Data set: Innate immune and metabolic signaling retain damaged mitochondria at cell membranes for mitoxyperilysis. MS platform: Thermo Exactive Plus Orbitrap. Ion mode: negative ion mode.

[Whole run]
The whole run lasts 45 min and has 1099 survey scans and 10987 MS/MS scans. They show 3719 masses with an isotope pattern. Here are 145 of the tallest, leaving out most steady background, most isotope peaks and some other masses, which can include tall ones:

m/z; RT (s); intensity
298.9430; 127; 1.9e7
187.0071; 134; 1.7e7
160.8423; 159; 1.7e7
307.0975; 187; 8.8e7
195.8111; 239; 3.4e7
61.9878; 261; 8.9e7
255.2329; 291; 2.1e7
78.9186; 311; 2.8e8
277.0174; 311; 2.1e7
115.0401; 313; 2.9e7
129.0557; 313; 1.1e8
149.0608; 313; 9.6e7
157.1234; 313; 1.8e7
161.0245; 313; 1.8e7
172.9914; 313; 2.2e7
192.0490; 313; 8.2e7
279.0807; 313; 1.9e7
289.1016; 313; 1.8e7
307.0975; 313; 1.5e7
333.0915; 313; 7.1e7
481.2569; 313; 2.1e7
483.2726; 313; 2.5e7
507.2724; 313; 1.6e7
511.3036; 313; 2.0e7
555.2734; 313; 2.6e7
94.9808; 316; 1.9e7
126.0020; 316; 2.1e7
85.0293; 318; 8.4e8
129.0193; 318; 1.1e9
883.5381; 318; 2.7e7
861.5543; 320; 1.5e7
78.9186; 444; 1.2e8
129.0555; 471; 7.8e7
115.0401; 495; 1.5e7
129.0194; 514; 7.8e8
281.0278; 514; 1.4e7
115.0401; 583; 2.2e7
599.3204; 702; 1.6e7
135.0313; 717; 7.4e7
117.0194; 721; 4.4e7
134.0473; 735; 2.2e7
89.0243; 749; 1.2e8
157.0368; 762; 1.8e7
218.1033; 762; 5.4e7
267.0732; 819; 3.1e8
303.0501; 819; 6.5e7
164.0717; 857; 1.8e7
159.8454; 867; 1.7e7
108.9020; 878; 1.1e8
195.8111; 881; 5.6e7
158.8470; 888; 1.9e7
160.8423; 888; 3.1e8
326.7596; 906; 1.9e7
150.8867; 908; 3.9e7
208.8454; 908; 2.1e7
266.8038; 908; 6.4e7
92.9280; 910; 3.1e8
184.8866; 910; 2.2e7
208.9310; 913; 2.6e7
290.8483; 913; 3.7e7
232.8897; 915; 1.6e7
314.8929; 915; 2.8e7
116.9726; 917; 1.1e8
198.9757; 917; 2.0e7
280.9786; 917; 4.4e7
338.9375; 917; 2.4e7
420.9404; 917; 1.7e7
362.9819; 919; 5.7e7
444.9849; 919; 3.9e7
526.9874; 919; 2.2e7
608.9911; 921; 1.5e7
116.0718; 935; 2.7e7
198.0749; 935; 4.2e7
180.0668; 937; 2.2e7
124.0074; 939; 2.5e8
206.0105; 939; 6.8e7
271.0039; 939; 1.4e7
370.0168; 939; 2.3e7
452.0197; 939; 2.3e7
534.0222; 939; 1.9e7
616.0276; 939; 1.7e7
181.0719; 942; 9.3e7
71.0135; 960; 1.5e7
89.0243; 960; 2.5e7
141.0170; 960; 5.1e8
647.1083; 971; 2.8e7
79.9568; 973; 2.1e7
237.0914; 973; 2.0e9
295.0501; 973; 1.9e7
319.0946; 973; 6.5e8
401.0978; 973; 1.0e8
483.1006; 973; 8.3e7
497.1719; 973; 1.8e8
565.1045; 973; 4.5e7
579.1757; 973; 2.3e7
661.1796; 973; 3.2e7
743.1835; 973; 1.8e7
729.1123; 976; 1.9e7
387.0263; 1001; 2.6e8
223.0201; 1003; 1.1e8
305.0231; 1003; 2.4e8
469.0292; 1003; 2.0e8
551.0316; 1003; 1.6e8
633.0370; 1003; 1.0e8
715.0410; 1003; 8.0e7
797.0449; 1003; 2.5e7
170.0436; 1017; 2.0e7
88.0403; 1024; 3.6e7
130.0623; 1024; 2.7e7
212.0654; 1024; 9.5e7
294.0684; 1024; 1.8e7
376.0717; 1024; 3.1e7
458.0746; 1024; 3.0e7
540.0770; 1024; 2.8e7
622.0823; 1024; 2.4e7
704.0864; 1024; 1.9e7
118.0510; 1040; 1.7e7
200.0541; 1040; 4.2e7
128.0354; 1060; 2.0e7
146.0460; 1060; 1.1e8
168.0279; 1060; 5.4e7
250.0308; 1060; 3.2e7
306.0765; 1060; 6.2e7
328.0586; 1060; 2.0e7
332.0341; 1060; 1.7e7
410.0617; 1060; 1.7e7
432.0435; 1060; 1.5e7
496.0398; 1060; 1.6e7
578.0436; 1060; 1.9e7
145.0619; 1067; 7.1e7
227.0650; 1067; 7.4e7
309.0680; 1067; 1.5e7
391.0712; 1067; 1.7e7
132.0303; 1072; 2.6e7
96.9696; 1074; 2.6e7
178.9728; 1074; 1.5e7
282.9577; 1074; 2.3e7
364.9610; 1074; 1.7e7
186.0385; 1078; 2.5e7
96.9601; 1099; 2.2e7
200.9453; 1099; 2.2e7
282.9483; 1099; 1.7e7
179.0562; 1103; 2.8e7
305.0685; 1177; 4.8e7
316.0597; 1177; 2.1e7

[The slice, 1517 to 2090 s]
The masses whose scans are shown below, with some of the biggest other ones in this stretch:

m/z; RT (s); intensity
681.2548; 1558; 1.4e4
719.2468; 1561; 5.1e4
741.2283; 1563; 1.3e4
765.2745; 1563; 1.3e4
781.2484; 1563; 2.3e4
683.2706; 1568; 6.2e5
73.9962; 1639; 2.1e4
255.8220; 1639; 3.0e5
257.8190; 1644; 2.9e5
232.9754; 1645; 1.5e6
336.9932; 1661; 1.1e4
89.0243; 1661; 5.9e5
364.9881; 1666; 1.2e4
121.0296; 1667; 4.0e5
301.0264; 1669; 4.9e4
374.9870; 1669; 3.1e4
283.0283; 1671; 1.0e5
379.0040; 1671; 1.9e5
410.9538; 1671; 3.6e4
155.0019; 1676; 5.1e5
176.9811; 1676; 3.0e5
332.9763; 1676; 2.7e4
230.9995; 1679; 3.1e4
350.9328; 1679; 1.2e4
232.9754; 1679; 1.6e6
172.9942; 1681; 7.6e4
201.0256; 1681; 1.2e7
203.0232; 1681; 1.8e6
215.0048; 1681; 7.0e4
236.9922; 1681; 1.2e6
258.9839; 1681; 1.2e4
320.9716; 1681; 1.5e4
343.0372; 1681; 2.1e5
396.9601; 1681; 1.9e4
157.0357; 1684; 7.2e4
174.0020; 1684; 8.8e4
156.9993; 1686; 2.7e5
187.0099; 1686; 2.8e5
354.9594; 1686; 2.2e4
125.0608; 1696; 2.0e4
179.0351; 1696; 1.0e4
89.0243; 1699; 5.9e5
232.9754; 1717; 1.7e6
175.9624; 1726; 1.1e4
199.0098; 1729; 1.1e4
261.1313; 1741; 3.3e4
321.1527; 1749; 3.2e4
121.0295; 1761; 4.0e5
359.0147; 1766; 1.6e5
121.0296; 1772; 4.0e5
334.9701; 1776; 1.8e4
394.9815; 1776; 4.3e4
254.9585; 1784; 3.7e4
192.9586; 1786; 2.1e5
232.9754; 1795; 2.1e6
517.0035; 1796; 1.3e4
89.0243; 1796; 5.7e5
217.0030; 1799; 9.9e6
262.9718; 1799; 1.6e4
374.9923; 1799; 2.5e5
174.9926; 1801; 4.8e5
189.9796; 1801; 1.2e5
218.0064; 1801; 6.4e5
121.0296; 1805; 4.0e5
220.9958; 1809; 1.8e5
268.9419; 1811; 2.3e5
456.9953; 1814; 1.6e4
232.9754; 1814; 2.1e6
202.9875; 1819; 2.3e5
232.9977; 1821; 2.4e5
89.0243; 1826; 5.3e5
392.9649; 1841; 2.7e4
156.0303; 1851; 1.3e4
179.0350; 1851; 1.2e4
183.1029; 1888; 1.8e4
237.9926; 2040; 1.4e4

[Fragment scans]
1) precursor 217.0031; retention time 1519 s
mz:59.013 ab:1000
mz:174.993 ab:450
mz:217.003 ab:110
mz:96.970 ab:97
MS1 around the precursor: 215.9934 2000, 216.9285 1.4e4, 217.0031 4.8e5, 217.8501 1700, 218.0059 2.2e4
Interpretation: Candidate ion formulas, none certain: C4H11O6P2-, score 0.36. Losses from the precursor: C2H2O to 174.993. Low-mass fragments fit 59.013 C2H3O2-.

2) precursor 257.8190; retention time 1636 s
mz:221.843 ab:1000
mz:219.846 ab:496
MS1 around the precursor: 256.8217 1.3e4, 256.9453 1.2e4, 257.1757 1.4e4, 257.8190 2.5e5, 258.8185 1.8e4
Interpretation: Likely inorganic or metal-containing ion.

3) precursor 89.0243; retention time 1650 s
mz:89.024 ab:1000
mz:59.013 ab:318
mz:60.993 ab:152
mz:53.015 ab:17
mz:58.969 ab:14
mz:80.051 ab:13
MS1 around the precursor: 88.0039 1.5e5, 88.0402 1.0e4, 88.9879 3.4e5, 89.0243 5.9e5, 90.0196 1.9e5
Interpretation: Likely formula C3H6O3 ([M-H]-, ion C3H5O3-).
Peak formulas, by exact mass: 59.013 C2H3O2- (CH2O lost); 60.993 CHO3- (C2H4 lost); 89.024 C3H5O3- precursor
Ranked candidates for C3H6O3 [M-H]-: oxetane-2,2-diol, OC1(O)CCO1, p=24%; 2-methyloxirane-2,3-diol, CC1(O)OC1O, p=10%; Methoxyacetic acid, COCC(=O)O, p=7%; Glyceraldehyde, O=CC(O)CO, p=6%; not listed, p=53%

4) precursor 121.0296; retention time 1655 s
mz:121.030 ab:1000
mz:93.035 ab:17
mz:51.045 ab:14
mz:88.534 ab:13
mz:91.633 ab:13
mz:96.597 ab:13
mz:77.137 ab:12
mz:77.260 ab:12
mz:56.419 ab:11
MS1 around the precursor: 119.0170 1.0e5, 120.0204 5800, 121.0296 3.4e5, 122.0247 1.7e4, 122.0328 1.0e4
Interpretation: Composition C7H5O2-; not identified further. This scan alone may not settle the call.

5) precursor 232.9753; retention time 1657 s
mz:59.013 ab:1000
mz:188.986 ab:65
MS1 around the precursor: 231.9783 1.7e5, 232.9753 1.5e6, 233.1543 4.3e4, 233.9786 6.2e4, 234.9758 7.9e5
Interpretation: Candidate ion formulas, none certain: C7H5O7S-, score 0.42. Low-mass fragments fit 59.013 C2H3O2-.

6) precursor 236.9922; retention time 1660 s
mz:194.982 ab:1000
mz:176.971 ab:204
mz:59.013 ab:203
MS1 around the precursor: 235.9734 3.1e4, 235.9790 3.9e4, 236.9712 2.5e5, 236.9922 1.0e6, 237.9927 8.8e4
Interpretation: Likely inorganic or metal-containing ion.

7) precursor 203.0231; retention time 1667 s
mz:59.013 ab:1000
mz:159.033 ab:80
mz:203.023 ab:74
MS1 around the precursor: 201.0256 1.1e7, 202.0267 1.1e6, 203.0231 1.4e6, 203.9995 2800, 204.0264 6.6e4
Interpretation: Candidate ion formulas, none certain: C4H11O7S-, score 0.22; C6H8N2O4P-, score 0.21. Low-mass fragments fit 59.013 C2H3O2-.

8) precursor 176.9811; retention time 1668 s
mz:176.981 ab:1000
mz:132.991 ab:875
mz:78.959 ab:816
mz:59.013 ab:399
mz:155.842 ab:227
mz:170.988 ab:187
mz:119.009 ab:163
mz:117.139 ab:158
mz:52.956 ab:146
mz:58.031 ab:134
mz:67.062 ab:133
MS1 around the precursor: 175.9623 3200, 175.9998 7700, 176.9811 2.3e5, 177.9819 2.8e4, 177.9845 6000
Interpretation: Losses from the precursor: CO2 to 132.991.

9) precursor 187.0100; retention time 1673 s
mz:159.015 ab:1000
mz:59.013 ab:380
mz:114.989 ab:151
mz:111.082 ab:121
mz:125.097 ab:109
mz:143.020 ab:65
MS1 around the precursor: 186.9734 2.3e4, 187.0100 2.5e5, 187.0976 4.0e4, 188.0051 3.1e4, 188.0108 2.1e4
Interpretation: Losses from the precursor: CO to 159.015.

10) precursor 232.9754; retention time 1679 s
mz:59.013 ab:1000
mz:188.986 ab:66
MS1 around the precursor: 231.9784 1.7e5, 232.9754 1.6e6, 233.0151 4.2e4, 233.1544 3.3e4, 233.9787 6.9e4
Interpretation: Candidate ion formulas, none certain: C7H5O7S-, score 0.17. Low-mass fragments fit 59.013 C2H3O2-.

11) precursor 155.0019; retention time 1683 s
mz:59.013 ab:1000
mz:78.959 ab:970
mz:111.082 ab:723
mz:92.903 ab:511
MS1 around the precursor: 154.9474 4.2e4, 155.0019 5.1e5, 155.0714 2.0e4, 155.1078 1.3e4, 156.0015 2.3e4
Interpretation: Tentative composition C3H7O5S-.

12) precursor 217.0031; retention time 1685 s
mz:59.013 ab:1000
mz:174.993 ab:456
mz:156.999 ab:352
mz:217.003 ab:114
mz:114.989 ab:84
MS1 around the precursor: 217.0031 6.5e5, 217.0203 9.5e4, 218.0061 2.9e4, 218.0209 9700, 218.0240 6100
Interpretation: Losses from the precursor: C2H2O to 174.993. Low-mass fragments fit 59.013 C2H3O2-.

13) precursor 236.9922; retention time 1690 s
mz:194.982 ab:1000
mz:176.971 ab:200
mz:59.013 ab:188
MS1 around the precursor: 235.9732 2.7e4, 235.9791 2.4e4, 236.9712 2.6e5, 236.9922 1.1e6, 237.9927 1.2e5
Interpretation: Likely inorganic or metal-containing ion.

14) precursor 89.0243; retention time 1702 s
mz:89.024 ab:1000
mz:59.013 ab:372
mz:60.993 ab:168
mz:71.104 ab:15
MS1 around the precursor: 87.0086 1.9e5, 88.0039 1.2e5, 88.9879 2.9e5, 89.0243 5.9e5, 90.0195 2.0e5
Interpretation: Likely formula C3H6O3 ([M-H]-, ion C3H5O3-). This scan alone may not settle the call.
Peak formulas, by exact mass: 59.013 C2H3O2- (CH2O lost); 60.993 CHO3- (C2H4 lost); 89.024 C3H5O3- precursor
Ranked candidates for C3H6O3 [M-H]-: Methoxyacetic acid, COCC(=O)O, p=13%; 2-methyloxirane-2,3-diol, CC1(O)OC1O, p=9%; oxetane-2,3-diol, OC1COC1O, p=8%; oxetane-2,2-diol, OC1(O)CCO1, p=8%; oxetane-2,4-diol, OC1CC(O)O1, p=7%; not listed, p=55%

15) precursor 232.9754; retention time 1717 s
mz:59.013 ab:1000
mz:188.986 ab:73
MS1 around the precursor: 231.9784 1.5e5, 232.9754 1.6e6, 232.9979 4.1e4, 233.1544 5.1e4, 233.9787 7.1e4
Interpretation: Candidate ion formulas, none certain: C7H5O7S-, score 0.57. The first would be C7H6O7S as [M-H]-. Low-mass fragments fit 59.013 C2H3O2-.

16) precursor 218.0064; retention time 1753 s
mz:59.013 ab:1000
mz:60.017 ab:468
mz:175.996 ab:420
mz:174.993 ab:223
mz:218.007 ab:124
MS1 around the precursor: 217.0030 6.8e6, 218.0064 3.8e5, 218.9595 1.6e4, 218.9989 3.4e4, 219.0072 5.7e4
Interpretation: Losses from the precursor: C2H2O to 175.996. Low-mass fragments fit 59.013 C2H3O2-.

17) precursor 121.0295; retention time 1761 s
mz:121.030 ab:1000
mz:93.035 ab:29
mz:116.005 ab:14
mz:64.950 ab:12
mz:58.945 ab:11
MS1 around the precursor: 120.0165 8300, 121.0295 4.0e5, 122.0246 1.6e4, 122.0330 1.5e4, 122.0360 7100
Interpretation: Composition C7H5O2-; not identified further.

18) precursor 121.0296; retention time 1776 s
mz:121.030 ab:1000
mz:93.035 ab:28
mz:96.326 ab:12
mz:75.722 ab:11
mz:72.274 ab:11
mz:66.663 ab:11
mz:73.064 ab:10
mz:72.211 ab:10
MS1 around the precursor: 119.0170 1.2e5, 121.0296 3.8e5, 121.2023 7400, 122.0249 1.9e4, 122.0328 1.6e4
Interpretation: Composition C7H5O2-; not identified further. This scan alone may not settle the call.

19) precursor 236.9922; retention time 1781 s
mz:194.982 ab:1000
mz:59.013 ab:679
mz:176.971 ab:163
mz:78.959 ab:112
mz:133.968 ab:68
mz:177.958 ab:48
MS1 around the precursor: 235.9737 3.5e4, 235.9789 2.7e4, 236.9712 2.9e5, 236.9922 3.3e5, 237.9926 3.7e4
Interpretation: Likely inorganic or metal-containing ion.

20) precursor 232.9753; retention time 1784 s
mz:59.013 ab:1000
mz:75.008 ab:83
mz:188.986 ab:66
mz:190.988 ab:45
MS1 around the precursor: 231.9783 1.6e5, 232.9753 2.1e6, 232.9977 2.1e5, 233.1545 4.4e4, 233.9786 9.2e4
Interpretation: Candidate ion formulas, none certain: C7H5O7S-, score 0.57. The first would be C7H6O7S as [M-H]-. Low-mass fragments fit 75.008 C2H3O3-, 59.013 C2H3O2-.

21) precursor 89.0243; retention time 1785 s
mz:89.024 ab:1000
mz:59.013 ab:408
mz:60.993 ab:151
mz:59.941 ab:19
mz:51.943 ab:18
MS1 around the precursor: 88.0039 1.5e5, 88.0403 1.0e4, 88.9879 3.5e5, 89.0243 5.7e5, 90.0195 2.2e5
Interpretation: Likely formula C3H6O3 ([M-H]-, ion C3H5O3-).
Peak formulas, by exact mass: 59.013 C2H3O2- (CH2O lost); 60.993 CHO3- (C2H4 lost); 89.024 C3H5O3- precursor
Ranked candidates for C3H6O3 [M-H]-: 3-hydroxypropionic acid, O=C(O)CCO, p=49%; Dihydroxyacetone, O=C(CO)CO, p=14%; oxetane-2,2-diol, OC1(O)CCO1, p=3%; not listed, p=34%

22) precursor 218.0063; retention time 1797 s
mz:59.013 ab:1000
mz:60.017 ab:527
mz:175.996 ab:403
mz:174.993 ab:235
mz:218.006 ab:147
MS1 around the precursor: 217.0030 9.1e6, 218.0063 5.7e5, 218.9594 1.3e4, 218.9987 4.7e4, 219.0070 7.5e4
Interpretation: Losses from the precursor: C2H2O to 175.996. Low-mass fragments fit 59.013 C2H3O2-.

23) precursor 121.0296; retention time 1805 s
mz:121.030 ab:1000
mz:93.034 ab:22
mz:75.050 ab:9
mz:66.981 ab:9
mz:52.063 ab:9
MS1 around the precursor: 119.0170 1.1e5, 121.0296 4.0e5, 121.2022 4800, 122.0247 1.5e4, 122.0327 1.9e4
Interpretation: Composition C7H5O2-; not identified further.

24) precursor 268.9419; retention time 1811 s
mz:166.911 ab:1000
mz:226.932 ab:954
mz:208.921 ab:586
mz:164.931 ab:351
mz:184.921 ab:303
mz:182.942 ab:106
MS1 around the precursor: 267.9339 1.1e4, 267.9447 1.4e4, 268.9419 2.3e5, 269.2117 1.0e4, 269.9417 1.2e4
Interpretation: Likely inorganic or metal-containing ion.

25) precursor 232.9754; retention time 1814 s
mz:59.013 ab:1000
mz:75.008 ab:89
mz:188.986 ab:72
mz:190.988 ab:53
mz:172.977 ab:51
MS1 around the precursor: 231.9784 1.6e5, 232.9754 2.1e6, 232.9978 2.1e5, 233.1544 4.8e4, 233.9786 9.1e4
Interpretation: Candidate ion formulas, none certain: C7H5O7S-, score 0.28. Low-mass fragments fit 75.008 C2H3O3-, 59.013 C2H3O2-.

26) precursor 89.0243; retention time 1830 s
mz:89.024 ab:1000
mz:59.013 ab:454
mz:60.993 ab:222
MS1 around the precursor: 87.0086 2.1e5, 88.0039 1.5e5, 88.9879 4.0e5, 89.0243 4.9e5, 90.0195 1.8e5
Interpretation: Likely formula C3H6O3 ([M-H]-, ion C3H5O3-).
Peak formulas, by exact mass: 59.013 C2H3O2- (CH2O lost); 60.993 CHO3- (C2H4 lost); 89.024 C3H5O3- precursor
Ranked candidates for C3H6O3 [M-H]-: 3-hydroxypropionic acid, O=C(O)CCO, p=49%; Dihydroxyacetone, O=C(CO)CO, p=14%; oxetane-2,2-diol, OC1(O)CCO1, p=3%; not listed, p=34%

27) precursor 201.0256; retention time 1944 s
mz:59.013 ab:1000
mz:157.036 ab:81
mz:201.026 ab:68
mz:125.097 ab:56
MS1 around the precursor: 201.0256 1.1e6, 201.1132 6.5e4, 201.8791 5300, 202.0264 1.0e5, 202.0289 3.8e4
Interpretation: Candidate ion formulas, none certain: C5H13O4S2-, score 0.14.

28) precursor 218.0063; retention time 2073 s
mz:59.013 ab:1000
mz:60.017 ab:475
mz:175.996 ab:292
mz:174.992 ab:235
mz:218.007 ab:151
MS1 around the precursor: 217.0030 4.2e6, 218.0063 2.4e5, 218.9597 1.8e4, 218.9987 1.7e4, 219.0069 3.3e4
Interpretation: Losses from the precursor: C2H2O to 175.996. Low-mass fragments fit 59.013 C2H3O2-.

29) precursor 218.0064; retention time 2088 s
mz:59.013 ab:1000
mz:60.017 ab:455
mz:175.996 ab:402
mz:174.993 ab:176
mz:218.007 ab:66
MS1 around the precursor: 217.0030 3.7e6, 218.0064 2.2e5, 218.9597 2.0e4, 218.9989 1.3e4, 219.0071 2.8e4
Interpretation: Losses from the precursor: C2H2O to 175.996. Low-mass fragments fit 59.013 C2H3O2-.

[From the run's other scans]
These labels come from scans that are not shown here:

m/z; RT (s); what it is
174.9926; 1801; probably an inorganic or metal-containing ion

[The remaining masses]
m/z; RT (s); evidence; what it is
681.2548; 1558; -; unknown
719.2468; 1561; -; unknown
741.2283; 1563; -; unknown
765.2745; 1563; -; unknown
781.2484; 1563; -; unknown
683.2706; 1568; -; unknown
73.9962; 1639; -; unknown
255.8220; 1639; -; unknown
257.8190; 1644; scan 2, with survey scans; probably an isotope peak of 255.8220
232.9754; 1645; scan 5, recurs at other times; unknown (perhaps background, or a peak's tail)
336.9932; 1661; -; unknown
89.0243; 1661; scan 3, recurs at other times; probably C3H6O3 [M-H]- (perhaps background, or a peak's tail)
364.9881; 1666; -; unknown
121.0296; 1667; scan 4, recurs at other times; probably C7H5O2- (perhaps background, or a peak's tail)
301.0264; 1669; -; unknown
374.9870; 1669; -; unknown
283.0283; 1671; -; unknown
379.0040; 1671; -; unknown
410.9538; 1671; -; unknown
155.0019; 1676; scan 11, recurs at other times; tentatively C3H7O5S- (perhaps background, or a peak's tail)
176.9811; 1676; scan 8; unknown
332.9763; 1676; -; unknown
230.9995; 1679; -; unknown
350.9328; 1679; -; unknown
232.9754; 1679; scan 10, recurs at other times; unknown (perhaps background, or a peak's tail)
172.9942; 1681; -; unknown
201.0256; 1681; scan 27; unknown
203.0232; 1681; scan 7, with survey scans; probably an isotope peak of 201.0256
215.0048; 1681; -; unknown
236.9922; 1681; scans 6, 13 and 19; probably an inorganic or metal-containing ion
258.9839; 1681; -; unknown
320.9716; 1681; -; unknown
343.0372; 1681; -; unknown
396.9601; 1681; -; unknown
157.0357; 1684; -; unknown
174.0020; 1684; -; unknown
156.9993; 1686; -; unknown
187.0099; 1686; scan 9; unknown
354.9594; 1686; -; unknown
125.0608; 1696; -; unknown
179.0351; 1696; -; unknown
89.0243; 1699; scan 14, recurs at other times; probably C3H6O3 [M-H]- (perhaps background, or a peak's tail)
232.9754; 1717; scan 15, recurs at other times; unknown (perhaps background, or a peak's tail)
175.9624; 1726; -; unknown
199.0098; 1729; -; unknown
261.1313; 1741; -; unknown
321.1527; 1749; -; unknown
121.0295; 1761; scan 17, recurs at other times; probably C7H5O2- (perhaps background, or a peak's tail)
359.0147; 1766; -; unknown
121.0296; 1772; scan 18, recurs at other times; probably C7H5O2- (perhaps background, or a peak's tail)
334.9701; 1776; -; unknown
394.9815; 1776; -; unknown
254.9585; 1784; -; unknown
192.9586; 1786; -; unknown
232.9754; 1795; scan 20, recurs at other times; unknown (perhaps background, or a peak's tail)
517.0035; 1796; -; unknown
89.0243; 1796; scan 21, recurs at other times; probably C3H6O3 [M-H]- (perhaps background, or a peak's tail)
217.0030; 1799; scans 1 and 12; unknown
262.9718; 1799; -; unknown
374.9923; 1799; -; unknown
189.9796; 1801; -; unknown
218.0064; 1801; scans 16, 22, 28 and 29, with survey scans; probably an isotope peak of 217.0030
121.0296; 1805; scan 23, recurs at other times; probably C7H5O2- (perhaps background, or a peak's tail)
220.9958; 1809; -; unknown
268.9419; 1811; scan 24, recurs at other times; probably an inorganic or metal-containing ion (perhaps background, or a peak's tail)
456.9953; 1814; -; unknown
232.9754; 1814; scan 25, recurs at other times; unknown (perhaps background, or a peak's tail)
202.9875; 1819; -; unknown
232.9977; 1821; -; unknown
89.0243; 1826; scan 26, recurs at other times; probably C3H6O3 [M-H]- (perhaps background, or a peak's tail)
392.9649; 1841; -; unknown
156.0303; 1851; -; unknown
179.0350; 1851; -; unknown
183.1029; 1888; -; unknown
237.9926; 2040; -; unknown